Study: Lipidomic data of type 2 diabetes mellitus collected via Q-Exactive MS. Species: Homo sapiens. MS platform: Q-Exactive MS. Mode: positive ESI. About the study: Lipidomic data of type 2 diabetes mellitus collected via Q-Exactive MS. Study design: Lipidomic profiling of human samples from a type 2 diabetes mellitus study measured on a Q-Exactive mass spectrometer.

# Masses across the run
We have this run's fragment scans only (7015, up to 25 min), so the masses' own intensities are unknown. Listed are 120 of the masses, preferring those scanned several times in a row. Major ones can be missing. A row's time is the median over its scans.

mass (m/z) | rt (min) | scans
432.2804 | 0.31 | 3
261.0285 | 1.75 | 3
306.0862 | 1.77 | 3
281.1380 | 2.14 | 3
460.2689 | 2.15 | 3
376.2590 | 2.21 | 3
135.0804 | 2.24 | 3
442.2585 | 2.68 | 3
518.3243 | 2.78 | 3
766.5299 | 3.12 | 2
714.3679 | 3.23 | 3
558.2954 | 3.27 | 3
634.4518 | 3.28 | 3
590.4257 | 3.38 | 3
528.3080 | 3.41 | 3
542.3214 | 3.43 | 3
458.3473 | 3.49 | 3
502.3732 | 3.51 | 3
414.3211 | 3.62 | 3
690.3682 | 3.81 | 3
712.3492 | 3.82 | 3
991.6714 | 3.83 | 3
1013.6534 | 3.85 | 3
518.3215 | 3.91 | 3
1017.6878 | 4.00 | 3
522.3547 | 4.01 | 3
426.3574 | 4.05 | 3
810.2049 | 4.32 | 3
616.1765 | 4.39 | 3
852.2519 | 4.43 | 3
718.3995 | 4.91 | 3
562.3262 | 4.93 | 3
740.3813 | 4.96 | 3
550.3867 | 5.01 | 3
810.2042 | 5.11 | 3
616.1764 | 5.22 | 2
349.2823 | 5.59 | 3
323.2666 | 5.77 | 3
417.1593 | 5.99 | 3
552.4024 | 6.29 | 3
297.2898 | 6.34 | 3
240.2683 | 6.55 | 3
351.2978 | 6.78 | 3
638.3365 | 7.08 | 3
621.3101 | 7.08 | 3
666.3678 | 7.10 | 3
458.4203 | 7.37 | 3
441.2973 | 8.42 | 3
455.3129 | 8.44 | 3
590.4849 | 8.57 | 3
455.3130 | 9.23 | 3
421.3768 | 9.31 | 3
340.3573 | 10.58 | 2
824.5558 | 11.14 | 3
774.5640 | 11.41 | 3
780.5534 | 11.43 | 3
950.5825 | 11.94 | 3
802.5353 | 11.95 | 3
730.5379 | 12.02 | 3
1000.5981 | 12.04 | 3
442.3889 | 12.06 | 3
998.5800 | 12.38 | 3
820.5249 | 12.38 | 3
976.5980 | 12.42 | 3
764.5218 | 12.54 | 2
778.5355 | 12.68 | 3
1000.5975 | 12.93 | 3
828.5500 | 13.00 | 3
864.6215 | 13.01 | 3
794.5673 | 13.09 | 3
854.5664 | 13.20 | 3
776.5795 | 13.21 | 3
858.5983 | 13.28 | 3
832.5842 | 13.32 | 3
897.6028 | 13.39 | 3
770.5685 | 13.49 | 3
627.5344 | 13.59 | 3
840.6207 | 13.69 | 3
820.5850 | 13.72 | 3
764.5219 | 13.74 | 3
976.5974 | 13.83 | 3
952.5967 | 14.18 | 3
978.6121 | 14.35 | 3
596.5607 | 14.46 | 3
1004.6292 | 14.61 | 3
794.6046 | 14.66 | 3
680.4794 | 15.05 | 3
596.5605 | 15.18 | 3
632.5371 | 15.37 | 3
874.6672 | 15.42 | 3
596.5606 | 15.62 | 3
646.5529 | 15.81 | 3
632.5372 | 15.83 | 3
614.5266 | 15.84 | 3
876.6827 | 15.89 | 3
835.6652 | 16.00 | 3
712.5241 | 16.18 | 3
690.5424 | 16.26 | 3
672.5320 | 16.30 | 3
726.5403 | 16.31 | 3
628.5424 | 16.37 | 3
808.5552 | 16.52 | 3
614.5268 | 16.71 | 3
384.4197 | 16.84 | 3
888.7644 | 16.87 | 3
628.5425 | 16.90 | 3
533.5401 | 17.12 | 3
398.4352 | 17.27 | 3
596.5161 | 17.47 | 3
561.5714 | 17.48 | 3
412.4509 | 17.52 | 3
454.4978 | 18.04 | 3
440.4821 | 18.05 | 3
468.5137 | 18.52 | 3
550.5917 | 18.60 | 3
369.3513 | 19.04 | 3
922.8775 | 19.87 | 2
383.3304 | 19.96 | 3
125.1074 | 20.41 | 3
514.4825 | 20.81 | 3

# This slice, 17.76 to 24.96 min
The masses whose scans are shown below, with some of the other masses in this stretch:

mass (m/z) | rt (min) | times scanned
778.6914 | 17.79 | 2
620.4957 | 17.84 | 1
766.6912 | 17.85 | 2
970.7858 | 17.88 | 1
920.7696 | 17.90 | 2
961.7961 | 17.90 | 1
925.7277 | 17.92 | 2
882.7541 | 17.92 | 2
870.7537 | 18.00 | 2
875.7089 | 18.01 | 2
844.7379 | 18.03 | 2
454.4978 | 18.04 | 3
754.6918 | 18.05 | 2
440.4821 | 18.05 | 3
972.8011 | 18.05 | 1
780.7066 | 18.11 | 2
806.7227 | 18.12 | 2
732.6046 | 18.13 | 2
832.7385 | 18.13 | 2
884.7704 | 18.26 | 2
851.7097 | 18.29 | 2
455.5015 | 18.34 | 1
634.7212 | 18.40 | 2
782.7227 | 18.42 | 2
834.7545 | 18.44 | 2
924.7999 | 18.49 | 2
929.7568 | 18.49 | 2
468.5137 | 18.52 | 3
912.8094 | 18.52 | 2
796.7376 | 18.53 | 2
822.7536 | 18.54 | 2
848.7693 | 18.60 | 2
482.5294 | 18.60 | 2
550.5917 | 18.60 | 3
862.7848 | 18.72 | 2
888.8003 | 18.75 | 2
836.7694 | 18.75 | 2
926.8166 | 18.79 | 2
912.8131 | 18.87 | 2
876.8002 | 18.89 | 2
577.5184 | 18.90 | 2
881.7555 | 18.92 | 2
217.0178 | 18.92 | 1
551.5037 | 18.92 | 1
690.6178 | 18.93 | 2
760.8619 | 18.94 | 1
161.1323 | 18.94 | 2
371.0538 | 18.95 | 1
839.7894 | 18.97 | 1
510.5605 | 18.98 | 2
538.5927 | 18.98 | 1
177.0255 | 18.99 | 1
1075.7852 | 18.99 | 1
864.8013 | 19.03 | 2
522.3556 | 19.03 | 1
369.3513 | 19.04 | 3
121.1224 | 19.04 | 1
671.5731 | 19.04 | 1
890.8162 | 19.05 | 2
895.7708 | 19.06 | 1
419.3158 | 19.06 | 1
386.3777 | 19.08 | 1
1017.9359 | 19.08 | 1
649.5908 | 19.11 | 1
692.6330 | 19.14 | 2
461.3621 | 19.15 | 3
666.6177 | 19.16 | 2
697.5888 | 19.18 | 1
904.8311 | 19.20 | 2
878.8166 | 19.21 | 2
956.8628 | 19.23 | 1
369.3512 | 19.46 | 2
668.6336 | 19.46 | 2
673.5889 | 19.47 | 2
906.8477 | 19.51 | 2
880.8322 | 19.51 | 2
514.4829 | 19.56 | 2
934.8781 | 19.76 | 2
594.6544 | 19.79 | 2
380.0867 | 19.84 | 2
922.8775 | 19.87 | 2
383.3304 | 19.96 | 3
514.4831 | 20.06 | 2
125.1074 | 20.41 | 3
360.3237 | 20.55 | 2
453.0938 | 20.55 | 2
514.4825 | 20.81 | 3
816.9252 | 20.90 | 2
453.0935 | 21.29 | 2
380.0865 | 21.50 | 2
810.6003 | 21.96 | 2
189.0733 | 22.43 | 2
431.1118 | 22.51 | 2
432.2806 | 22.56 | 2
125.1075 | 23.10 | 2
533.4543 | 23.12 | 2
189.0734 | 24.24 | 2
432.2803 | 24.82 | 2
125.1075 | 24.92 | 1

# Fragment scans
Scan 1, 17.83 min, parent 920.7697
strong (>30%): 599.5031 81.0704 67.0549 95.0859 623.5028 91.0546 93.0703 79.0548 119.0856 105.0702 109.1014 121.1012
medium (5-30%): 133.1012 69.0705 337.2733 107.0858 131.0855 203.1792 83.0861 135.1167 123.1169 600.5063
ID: [M+NH4]+ of TG 56:8, C59H98O6 (rule-based lipid annotation).
Peaks:
  623.5028 C41H67O4+
  599.5031 C39H67O4+
  203.1792 C15H23+
  135.1167 C10H15+
  133.1012 C10H13+
  131.0855 C10H11+
  123.1169 C9H15+
  121.1012 C9H13+
  119.0856 C9H11+
  109.1014 C8H13+
  107.0858 C8H11+
  105.0702 C8H9+
  95.0859 C7H11+
  93.0703 C7H9+
  91.0546 C7H7+
  83.0861 C6H11+
  81.0704 C6H9+
  79.0548 C6H7+
  69.0705 C5H9+
  67.0549 C5H7+

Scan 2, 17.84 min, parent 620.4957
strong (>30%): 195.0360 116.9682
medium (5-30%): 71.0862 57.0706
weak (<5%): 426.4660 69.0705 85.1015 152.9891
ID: Low-mass fragments fit 71.0862 C5H11+, 57.0706 C4H9+.

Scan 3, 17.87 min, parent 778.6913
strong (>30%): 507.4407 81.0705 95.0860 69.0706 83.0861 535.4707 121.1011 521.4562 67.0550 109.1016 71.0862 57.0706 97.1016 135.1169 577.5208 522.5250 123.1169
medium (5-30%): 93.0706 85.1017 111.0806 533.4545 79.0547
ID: The ion is C48H92NO6+. Confidence 1.00. Likely class: Glycerolipids.
Peaks:
  577.5208 C37H69O4+
  522.5250 C34H68NO2+
  521.4562 C33H61O4+
  507.4407 C32H59O4+
  135.1169 C10H15+
  123.1169 C9H15+
  121.1011 C9H13+
  111.0806 C7H11O+
  109.1016 C8H13+
  97.1016 C7H13+
  95.0860 C7H11+
  93.0706 C7H9+
  85.1017 C6H13+
  83.0861 C6H11+
  81.0705 C6H9+
  79.0547 C6H7+
  71.0862 C5H11+
  69.0706 C5H9+
  67.0550 C5H7+
  57.0706 C4H9+

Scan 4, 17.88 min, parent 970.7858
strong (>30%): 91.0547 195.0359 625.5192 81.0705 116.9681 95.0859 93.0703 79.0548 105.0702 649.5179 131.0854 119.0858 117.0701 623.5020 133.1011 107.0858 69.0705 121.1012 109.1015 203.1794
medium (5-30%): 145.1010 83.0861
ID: Best ion formula, uncertain: C63H104NO6+.
Peaks:
  625.5192 C41H69O4+
  203.1794 C15H23+
  145.1010 C11H13+
  133.1011 C10H13+
  131.0854 C10H11+
  121.1012 C9H13+
  119.0858 C9H11+
  117.0701 C9H9+
  109.1015 C8H13+
  107.0858 C8H11+
  105.0702 C8H9+
  95.0859 C7H11+
  93.0703 C7H9+
  91.0547 C7H7+
  83.0861 C6H11+
  81.0705 C6H9+
  79.0548 C6H7+
  69.0705 C5H9+

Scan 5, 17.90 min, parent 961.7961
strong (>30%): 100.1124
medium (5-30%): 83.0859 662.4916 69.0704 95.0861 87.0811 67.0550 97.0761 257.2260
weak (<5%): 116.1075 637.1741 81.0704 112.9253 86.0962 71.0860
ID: The ion is C61H105N2O6+. This ion alone may not settle the call. Confidence 0.94.
Peaks:
  662.4916 C43H66O5+•
  100.1124 C6H14N+
  97.0761 C5H9N2+
  95.0861 C7H11+
  87.0811 C5H11O+
  83.0859 C6H11+
  69.0704 C5H9+
  67.0550 C5H7+

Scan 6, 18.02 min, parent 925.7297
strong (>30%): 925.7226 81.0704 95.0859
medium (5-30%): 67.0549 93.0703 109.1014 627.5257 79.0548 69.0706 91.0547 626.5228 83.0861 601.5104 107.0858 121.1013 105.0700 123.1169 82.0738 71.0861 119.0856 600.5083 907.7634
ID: Appears at about the same time as scan 1, and together they fit one molecule, C59H98O6, as [M+NH4]+ there and [M+Na]+ here. So this ion is probably C59H98NaO6+.
Peaks:
  925.7226 precursor
  123.1169 C9H15+
  121.1013 C9H13+
  119.0856 C9H11+
  109.1014 C8H13+
  107.0858 C8H11+
  105.0700 C8H9+
  95.0859 C7H11+
  93.0703 C7H9+
  91.0547 C7H7+
  83.0861 C6H11+
  81.0704 C6H9+
  79.0548 C6H7+
  71.0861 C5H11+
  69.0706 C5H9+
  67.0549 C5H7+

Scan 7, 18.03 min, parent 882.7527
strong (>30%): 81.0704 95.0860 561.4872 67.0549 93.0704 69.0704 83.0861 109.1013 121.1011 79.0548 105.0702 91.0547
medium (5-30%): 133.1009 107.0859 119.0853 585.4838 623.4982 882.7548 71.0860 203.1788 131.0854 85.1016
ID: Ion C56H100NO6+, likely [M+NH4]+ of C56H96O6; structure open. Confidence 0.95. Likely class: Glycerolipids.
Peaks:
  882.7548 precursor
  561.4872 C36H65O4+
  133.1009 C10H13+
  131.0854 C10H11+
  121.1011 C9H13+
  119.0853 C9H11+
  109.1013 C8H13+
  107.0859 C8H11+
  105.0702 C8H9+
  95.0860 C7H11+
  93.0704 C7H9+
  91.0547 C7H7+
  85.1016 C6H13+
  83.0861 C6H11+
  81.0704 C6H9+
  79.0548 C6H7+
  71.0860 C5H11+
  69.0704 C5H9+
  67.0549 C5H7+

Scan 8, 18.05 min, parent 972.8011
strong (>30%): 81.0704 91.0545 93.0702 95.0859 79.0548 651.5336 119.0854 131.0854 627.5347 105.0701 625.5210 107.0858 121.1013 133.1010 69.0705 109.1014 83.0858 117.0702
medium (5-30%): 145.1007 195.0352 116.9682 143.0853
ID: The ion is C63H106NO6+. Confidence 1.00. Likely class: Glycerolipids.
Peaks:
  627.5347 C41H71O4+
  625.5210 C41H69O4+
  145.1007 C11H13+
  143.0853 C11H11+
  133.1010 C10H13+
  131.0854 C10H11+
  121.1013 C9H13+
  119.0854 C9H11+
  117.0702 C9H9+
  109.1014 C8H13+
  107.0858 C8H11+
  105.0701 C8H9+
  95.0859 C7H11+
  93.0702 C7H9+
  91.0545 C7H7+
  83.0858 C6H11+
  81.0704 C6H9+
  79.0548 C6H7+
  69.0705 C5H9+

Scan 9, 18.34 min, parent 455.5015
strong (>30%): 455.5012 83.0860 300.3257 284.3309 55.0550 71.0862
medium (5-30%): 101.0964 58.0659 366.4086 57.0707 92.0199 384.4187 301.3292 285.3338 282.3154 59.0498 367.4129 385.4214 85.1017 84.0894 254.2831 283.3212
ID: The ion is C30H64NO+. What was isolated is the M+1 isotope of that ion. Confidence 0.91.

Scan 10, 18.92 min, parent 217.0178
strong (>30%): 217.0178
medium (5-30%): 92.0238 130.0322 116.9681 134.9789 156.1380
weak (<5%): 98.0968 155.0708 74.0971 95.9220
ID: Likely inorganic or metal-containing ion. A better scan would help confirm this. Confidence 0.78.

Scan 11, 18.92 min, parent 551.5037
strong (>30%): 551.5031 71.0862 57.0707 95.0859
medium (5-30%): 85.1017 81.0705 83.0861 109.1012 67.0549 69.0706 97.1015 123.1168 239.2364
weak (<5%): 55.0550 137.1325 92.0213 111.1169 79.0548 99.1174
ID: Best ion formula, uncertain: C35H67O4+.
Peaks:
  551.5031 precursor
  137.1325 C10H17+
  123.1168 C9H15+
  111.1169 C8H15+
  109.1012 C8H13+
  97.1015 C7H13+
  95.0859 C7H11+
  85.1017 C6H13+
  83.0861 C6H11+
  81.0705 C6H9+
  71.0862 C5H11+
  69.0706 C5H9+
  67.0549 C5H7+
  57.0707 C4H9+
  55.0550 C4H7+

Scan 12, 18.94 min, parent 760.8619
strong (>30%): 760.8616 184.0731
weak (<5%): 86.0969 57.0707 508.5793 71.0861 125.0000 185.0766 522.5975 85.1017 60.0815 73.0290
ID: Low-mass fragments fit 86.0969 C5H12N+, 71.0861 C5H11+.

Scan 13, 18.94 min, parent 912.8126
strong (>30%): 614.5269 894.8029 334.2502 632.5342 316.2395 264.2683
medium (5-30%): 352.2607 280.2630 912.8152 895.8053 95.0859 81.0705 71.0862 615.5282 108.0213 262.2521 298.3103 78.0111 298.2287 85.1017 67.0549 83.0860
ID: Low-mass fragments fit 95.0859 C7H11+, 85.1017 C6H13+, 83.0860 C6H11+, 81.0705 C6H9+, 71.0862 C5H11+, 67.0549 C5H7+.

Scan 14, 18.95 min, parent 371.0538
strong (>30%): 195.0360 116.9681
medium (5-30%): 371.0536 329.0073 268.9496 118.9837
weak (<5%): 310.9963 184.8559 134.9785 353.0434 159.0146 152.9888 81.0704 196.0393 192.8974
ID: Likely metal adduct ion. Confidence 0.78.

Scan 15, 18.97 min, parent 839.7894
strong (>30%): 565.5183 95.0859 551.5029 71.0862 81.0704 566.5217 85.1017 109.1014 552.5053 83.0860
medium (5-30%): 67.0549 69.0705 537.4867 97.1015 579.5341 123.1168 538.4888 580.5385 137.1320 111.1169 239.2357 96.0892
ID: The ion is C52H104NO6+. Confidence 0.97. Likely class: Glycerolipids. What was isolated is the M+1 isotope of that ion.

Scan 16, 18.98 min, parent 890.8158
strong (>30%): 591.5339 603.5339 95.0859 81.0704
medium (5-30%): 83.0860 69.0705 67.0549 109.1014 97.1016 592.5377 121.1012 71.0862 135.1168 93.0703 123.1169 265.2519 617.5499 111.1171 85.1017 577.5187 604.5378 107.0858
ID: [M+NH4]+ of TG 53:2, C56H104O6 (rule-based lipid annotation).
Peaks:
  617.5499 C40H73O4+
  577.5187 C37H69O4+
  135.1168 C10H15+
  123.1169 C9H15+
  121.1012 C9H13+
  111.1171 C8H15+
  109.1014 C8H13+
  107.0858 C8H11+
  97.1016 C7H13+
  95.0859 C7H11+
  93.0703 C7H9+
  85.1017 C6H13+
  83.0860 C6H11+
  81.0704 C6H9+
  71.0862 C5H11+
  69.0705 C5H9+
  67.0549 C5H7+

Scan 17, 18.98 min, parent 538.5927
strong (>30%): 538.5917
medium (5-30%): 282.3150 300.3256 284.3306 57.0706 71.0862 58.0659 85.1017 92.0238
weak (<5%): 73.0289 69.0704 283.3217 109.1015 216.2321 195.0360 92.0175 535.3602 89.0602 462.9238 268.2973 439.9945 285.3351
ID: Ion C36H76NO+, likely [M]+ of C36H76NO; structure open.

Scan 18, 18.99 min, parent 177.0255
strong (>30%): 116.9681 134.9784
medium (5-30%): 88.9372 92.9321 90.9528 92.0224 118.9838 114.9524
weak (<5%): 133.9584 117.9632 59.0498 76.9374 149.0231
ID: Likely inorganic or metal-containing ion. Confidence 0.80.

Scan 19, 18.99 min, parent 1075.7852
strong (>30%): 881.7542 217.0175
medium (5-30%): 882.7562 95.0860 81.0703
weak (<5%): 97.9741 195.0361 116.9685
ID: Low-mass fragments fit 95.0860 C7H11+, 81.0703 C6H9+.

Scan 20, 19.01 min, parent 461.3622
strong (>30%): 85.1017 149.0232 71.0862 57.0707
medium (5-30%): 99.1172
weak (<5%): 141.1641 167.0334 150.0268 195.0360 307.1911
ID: [M+H]+ of C29H48O4; a weak lead is CC(C)CCCCCCCCOC(=O)c1ccccc1C(=O)OCCCCCCCC(C)C or something close to it. Confidence 0.51. Likely class: Benzene and substituted derivatives.
Peaks:
  149.0232 C8H5O3+
  99.1172 C7H15+
  85.1017 C6H13+
  71.0862 C5H11+
  57.0707 C4H9+
Ranked candidates for C29H48O4 [M+H]+:
  0.16 CC(C)CCCCCCCCOC(=O)c1ccccc1C(=O)OCCCCCCCC(C)C
  0.08 1-O-decyl 2-O-undecyl benzene-1,2-dicarboxylate, CCCCCCCCCCCOC(=O)c1ccccc1C(=O)OCCCCCCCCCC
  0.05 CC(C)CCCCCCCCCCOC(=O)c1ccccc1C(=O)OCCCCCC(C)C
  0.04 1-O-decyl 2-O-(9-methyldecyl) benzene-1,2-dicarboxylate, CCCCCCCCCCOC(=O)c1ccccc1C(=O)OCCCCCCCCC(C)C
  0.03 2-O-(8-methylnonyl) 1-O-undecyl benzene-1,2-dicarboxylate, CCCCCCCCCCCOC(=O)c1ccccc1C(=O)OCCCCCCCC(C)C
  0.64 other

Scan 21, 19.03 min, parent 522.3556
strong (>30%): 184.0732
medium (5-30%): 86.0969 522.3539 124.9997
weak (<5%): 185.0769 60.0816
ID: The ion is C26H53NO7P+. Confidence 1.00. Likely class: Glycerophospholipids.
Peaks:
  522.3539 precursor
  184.0732 C5H15NO4P+
  124.9997 C2H6O4P+
  86.0969 C5H12N+

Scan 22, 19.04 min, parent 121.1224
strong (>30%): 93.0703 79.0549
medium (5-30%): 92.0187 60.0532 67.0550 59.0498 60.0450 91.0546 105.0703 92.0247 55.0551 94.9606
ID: No confident match or formula.

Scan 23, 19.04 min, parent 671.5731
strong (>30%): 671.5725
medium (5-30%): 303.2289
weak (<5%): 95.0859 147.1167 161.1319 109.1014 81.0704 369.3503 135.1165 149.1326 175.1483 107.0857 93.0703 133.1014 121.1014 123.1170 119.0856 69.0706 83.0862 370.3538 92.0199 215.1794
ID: The ion is C45H76NaO2+. Confidence 0.99. Likely class: Steroids and steroid derivatives.
Peaks:
  671.5725 precursor
  215.1794 C16H23+
  175.1483 C13H19+
  149.1326 C11H17+
  147.1167 C11H15+
  135.1165 C10H15+
  133.1014 C10H13+
  123.1170 C9H15+
  121.1014 C9H13+
  119.0856 C9H11+
  109.1014 C8H13+
  107.0857 C8H11+
  95.0859 C7H11+
  93.0703 C7H9+
  83.0862 C6H11+
  81.0704 C6H9+
  69.0706 C5H9+

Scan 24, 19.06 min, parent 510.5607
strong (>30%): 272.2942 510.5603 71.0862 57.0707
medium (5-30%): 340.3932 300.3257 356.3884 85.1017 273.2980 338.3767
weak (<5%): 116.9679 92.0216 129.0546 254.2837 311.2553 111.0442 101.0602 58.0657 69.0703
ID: The ion is C34H72NO+.

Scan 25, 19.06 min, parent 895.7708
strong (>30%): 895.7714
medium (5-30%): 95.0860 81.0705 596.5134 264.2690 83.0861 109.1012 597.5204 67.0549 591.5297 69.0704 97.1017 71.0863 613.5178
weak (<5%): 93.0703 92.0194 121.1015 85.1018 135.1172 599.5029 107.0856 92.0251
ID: Comes out with scan 16, and together they fit one molecule, C56H104O6, as [M+NH4]+ there and [M+Na]+ here. The ion is then C56H104NaO6+.
Peaks:
  895.7714 precursor
  613.5178 C38H70NaO4+
  596.5134 C38H69NaO3+•
  135.1172 C10H15+
  121.1015 C9H13+
  109.1012 C8H13+
  107.0856 C8H11+
  97.1017 C7H13+
  95.0860 C7H11+
  93.0703 C7H9+
  92.0251 C6H4O+•
  85.1018 C6H13+
  83.0861 C6H11+
  81.0705 C6H9+
  71.0863 C5H11+
  69.0704 C5H9+
  67.0549 C5H7+

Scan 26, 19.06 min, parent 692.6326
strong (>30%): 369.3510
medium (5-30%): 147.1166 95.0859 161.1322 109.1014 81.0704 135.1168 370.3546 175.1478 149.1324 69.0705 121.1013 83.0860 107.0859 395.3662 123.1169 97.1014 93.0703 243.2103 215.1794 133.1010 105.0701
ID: cholesteryl ester; CE 20:3; C47H78O2; [M+NH4]+. The chain is known only by its carbons and double bonds.
Peaks:
  215.1794 C16H23+
  175.1478 C13H19+
  161.1322 C12H17+
  149.1324 C11H17+
  147.1166 C11H15+
  135.1168 C10H15+
  133.1010 C10H13+
  123.1169 C9H15+
  121.1013 C9H13+
  109.1014 C8H13+
  107.0859 C8H11+
  105.0701 C8H9+
  97.1014 C7H13+
  95.0859 C7H11+
  93.0703 C7H9+
  83.0860 C6H11+
  81.0704 C6H9+
  69.0705 C5H9+

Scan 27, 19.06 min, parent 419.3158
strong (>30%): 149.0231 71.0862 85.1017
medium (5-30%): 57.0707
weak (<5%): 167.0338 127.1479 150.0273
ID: Ion C26H43O4+, likely [M+H]+ of C26H42O4; structure open. Confidence 0.99. Likely class: Benzene and substituted derivatives.
Peaks:
  149.0231 C8H5O3+
  85.1017 C6H13+
  71.0862 C5H11+
  57.0707 C4H9+

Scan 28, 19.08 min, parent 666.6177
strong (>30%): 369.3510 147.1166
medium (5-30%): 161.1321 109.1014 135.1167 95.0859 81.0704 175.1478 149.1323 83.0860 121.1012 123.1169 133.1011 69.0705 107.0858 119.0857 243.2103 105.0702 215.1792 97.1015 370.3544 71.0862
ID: Fragments are those of a cholesteryl ester. Mass fits CE 18:2, C45H76O2, as [M+NH4]+.
Peaks:
  215.1792 C16H23+
  175.1478 C13H19+
  161.1321 C12H17+
  149.1323 C11H17+
  147.1166 C11H15+
  135.1167 C10H15+
  133.1011 C10H13+
  123.1169 C9H15+
  121.1012 C9H13+
  119.0857 C9H11+
  109.1014 C8H13+
  107.0858 C8H11+
  105.0702 C8H9+
  97.1015 C7H13+
  95.0859 C7H11+
  83.0860 C6H11+
  81.0704 C6H9+
  71.0862 C5H11+
  69.0705 C5H9+

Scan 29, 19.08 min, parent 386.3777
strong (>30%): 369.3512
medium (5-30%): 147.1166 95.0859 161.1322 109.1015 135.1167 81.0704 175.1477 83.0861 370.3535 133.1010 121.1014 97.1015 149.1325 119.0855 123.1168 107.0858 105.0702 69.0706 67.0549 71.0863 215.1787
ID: The ion is C27H48N+. Confidence 1.00. Likely class: Steroids and steroid derivatives.
Peaks:
  175.1477 C13H19+
  161.1322 C12H17+
  149.1325 C11H17+
  147.1166 C11H15+
  135.1167 C10H15+
  133.1010 C10H13+
  123.1168 C9H15+
  121.1014 C9H13+
  119.0855 C9H11+
  109.1015 C8H13+
  107.0858 C8H11+
  105.0702 C8H9+
  97.1015 C7H13+
  95.0859 C7H11+
  83.0861 C6H11+
  81.0704 C6H9+
  71.0863 C5H11+
  69.0706 C5H9+
  67.0549 C5H7+

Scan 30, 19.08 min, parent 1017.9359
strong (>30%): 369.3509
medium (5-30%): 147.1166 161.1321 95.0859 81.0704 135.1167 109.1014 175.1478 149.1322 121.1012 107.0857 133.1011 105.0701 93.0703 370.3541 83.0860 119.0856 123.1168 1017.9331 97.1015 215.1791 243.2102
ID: Low-mass fragments fit 135.1167 C10H15+, 133.1011 C10H13+, 123.1168 C9H15+, 121.1012 C9H13+, 119.0856 C9H11+, 109.1014 C8H13+, 107.0857 C8H11+, 105.0701 C8H9+, 97.1015 C7H13+, 95.0859 C7H11+, 93.0703 C7H9+, 83.0860 C6H11+, 81.0704 C6H9+.

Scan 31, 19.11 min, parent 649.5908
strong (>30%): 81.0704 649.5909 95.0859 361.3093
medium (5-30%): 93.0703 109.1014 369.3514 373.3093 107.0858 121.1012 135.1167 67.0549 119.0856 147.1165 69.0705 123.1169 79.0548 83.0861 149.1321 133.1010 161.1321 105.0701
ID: Comes out with scan 28, and the two masses fit one molecule, C45H76O2, as [M+NH4]+ there and [M+H]+ here. Tentatively the lipid CE 18:2 (C45H76O2, [M+H]+). Confidence 0.54.
Peaks:
  649.5909 precursor
  369.3514 C27H45+
  161.1321 C12H17+
  149.1321 C11H17+
  147.1165 C11H15+
  135.1167 C10H15+
  133.1010 C10H13+
  123.1169 C9H15+
  121.1012 C9H13+
  119.0856 C9H11+
  109.1014 C8H13+
  107.0858 C8H11+
  105.0701 C8H9+
  95.0859 C7H11+
  93.0703 C7H9+
  83.0861 C6H11+
  81.0704 C6H9+
  79.0548 C6H7+
  69.0705 C5H9+
  67.0549 C5H7+

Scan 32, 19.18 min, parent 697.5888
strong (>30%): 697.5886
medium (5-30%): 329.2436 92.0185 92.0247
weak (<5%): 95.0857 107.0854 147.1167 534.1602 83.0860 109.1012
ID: Comes out with scan 26, and the two masses fit one molecule, C47H78O2, as [M+NH4]+ there and [M+Na]+ here. So this ion is probably C47H78NaO2+.

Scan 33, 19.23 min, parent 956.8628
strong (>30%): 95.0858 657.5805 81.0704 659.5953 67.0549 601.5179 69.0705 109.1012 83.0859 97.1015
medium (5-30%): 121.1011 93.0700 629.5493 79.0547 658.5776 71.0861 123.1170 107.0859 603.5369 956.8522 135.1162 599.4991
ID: The ion is C61H114NO6+. Confidence 1.00. Likely class: Glycerolipids.
Peaks:
  658.5776 C42H76NO4+
  603.5369 C39H71O4+
  135.1162 C10H15+
  123.1170 C9H15+
  121.1011 C9H13+
  109.1012 C8H13+
  107.0859 C8H11+
  97.1015 C7H13+
  95.0858 C7H11+
  93.0700 C7H9+
  83.0859 C6H11+
  81.0704 C6H9+
  79.0547 C6H7+
  71.0861 C5H11+
  69.0705 C5H9+
  67.0549 C5H7+

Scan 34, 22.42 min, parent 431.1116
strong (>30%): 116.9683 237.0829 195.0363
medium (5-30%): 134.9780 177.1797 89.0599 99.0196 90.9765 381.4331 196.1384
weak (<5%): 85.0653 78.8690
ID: Low-mass fragments fit 99.0196 C3H3N2O2+, 89.0599 C4H9O2+.

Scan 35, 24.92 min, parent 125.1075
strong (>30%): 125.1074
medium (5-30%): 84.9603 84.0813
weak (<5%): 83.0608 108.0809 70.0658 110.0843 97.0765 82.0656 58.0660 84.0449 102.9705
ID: Best ion formula, uncertain: C7H13N2+.

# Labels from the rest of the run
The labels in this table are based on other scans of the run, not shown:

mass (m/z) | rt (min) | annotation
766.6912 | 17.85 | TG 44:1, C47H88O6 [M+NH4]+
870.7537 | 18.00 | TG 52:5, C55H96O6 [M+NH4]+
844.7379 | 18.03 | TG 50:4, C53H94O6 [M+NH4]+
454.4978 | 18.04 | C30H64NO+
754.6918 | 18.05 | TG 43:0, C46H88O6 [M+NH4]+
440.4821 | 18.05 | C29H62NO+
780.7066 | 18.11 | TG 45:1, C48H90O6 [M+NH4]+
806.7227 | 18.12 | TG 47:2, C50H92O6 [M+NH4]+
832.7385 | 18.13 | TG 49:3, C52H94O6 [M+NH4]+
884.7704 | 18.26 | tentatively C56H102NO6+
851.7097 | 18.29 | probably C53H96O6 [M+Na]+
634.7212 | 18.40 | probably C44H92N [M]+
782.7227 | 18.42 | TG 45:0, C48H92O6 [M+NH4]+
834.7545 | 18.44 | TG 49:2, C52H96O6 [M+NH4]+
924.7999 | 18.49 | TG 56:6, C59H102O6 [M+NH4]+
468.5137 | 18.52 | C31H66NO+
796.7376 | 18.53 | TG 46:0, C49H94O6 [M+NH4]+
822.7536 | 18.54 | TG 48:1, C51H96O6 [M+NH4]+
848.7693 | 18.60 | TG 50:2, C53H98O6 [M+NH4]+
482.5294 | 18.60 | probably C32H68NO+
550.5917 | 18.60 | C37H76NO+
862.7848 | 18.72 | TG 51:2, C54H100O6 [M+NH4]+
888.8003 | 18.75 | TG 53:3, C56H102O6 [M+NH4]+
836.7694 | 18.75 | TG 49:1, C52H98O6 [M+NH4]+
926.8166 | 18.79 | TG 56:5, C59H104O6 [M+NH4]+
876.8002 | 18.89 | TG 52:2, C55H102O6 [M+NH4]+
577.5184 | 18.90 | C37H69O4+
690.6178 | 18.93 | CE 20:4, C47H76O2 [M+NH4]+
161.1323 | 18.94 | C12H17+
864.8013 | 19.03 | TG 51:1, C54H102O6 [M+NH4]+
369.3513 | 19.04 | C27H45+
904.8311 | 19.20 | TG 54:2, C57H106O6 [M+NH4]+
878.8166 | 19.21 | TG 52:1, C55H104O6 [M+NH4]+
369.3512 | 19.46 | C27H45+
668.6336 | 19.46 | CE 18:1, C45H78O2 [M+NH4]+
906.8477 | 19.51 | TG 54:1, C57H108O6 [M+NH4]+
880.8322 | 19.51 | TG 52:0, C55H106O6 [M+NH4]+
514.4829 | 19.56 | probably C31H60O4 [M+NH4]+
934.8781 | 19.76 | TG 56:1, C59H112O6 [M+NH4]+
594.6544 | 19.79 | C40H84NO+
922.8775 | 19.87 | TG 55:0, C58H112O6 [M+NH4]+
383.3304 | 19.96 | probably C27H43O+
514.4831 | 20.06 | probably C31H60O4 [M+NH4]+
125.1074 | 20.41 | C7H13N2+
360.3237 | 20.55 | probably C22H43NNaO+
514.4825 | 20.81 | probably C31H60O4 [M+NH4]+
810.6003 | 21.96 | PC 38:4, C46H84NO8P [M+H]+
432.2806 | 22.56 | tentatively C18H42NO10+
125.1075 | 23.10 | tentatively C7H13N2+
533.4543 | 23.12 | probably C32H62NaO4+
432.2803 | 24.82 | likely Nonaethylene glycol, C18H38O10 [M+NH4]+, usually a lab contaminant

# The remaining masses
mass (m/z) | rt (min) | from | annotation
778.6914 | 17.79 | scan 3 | C48H92NO6+
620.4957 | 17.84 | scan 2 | unlabelled
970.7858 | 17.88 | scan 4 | tentatively C63H104NO6+
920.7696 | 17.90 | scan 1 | TG 56:8, C59H98O6 [M+NH4]+
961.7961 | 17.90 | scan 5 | probably C61H105N2O6+
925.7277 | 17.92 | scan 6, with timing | probably [M+Na]+ of the molecule that gives 920.7696 (TG 56:8)
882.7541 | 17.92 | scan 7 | probably C56H96O6 [M+NH4]+
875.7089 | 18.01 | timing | probably [M+Na]+ of the molecule that gives 870.7537 (TG 52:5)
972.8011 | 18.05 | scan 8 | C63H106NO6+
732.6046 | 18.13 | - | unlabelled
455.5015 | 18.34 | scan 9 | perhaps an isotope peak of C30H64NO+
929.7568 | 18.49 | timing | probably [M+Na]+ of the molecule that gives 924.7999 (TG 56:6)
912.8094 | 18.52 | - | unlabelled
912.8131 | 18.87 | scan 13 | unlabelled
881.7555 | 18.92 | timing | probably [M+Na]+ of the molecule that gives 876.8002 (TG 52:2)
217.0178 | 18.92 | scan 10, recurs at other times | probably an inorganic or metal-containing ion (perhaps background, or a peak's tail)
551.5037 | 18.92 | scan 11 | tentatively C35H67O4+
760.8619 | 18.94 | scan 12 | unlabelled
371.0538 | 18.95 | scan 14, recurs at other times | probably a metal adduct ion (perhaps background, or a peak's tail)
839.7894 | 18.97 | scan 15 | perhaps an isotope peak of C52H104NO6+
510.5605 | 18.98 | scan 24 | probably C34H72NO+
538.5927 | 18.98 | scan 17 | probably C36H76NO [M]+
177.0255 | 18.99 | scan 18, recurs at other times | probably an inorganic or metal-containing ion (perhaps background, or a peak's tail)
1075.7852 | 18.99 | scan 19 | unlabelled
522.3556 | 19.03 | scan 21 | C26H53NO7P+
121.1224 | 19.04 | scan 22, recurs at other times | unlabelled (perhaps background, or a peak's tail)
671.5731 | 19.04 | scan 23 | C45H76NaO2+
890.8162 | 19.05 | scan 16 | TG 53:2, C56H104O6 [M+NH4]+
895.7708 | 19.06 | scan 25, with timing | probably [M+Na]+ of the molecule that gives 890.8162 (TG 53:2)
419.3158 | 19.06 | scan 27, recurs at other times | probably C26H42O4 [M+H]+ (perhaps background, or a peak's tail)
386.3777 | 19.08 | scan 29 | C27H48N+
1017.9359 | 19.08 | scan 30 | unlabelled
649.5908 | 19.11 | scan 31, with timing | probably [M+H]+ of the molecule that gives 666.6177 (CE 18:2)
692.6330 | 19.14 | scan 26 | CE 20:3, C47H78O2 [M+NH4]+
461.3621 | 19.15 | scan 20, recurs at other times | tentatively CC(C)CCCCCCCCOC(=O)c1ccccc1C(=O)OCCCCCCCC(C)C or an isomer, C29H48O4 [M+H]+, usually a lab contaminant (perhaps background, or a peak's tail)
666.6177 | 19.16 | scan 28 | CE 18:2, C45H76O2 [M+NH4]+
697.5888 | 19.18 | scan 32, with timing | probably [M+Na]+ of the molecule that gives 692.6330 (CE 20:3)
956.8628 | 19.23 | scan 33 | C61H114NO6+
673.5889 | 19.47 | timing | probably [M+Na]+ of the molecule that gives 668.6336 (CE 18:1)
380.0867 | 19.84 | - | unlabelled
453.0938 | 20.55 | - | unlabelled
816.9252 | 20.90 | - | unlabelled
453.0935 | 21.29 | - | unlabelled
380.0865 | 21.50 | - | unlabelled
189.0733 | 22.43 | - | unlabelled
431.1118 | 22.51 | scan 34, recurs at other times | unlabelled (perhaps background, or a peak's tail)
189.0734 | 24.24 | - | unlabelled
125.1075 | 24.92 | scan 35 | tentatively C7H13N2+

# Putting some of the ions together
- At 17.90 min, 2 masses probably come from one molecule, TG 56:8 (C59H98O6): 920.7696 [M+NH4]+ and 925.7277 [M+Na]+.
- At 18.00 min, 2 masses probably come from one molecule, TG 52:5 (C55H96O6): 870.7537 [M+NH4]+ and 875.7089 [M+Na]+.
- At 18.49 min, 2 masses probably come from one molecule, TG 56:6 (C59H102O6): 924.7999 [M+NH4]+ and 929.7568 [M+Na]+.
- At 18.89 min, 2 masses probably come from one molecule, TG 52:2 (C55H102O6): 876.8002 [M+NH4]+ and 881.7555 [M+Na]+.
- At 19.05 min, 2 masses probably come from one molecule, TG 53:2 (C56H104O6): 890.8162 [M+NH4]+ and 895.7708 [M+Na]+.
- At 19.14 min, 2 masses probably come from one molecule, CE 20:3 (C47H78O2): 692.6330 [M+NH4]+ and 697.5888 [M+Na]+.
- At 19.16 min, 2 masses probably come from one molecule, CE 18:2 (C45H76O2): 666.6177 [M+NH4]+ and 649.5908 [M+H]+.
- At 19.46 min, 2 masses probably come from one molecule, CE 18:1 (C45H78O2): 668.6336 [M+NH4]+ and 673.5889 [M+Na]+.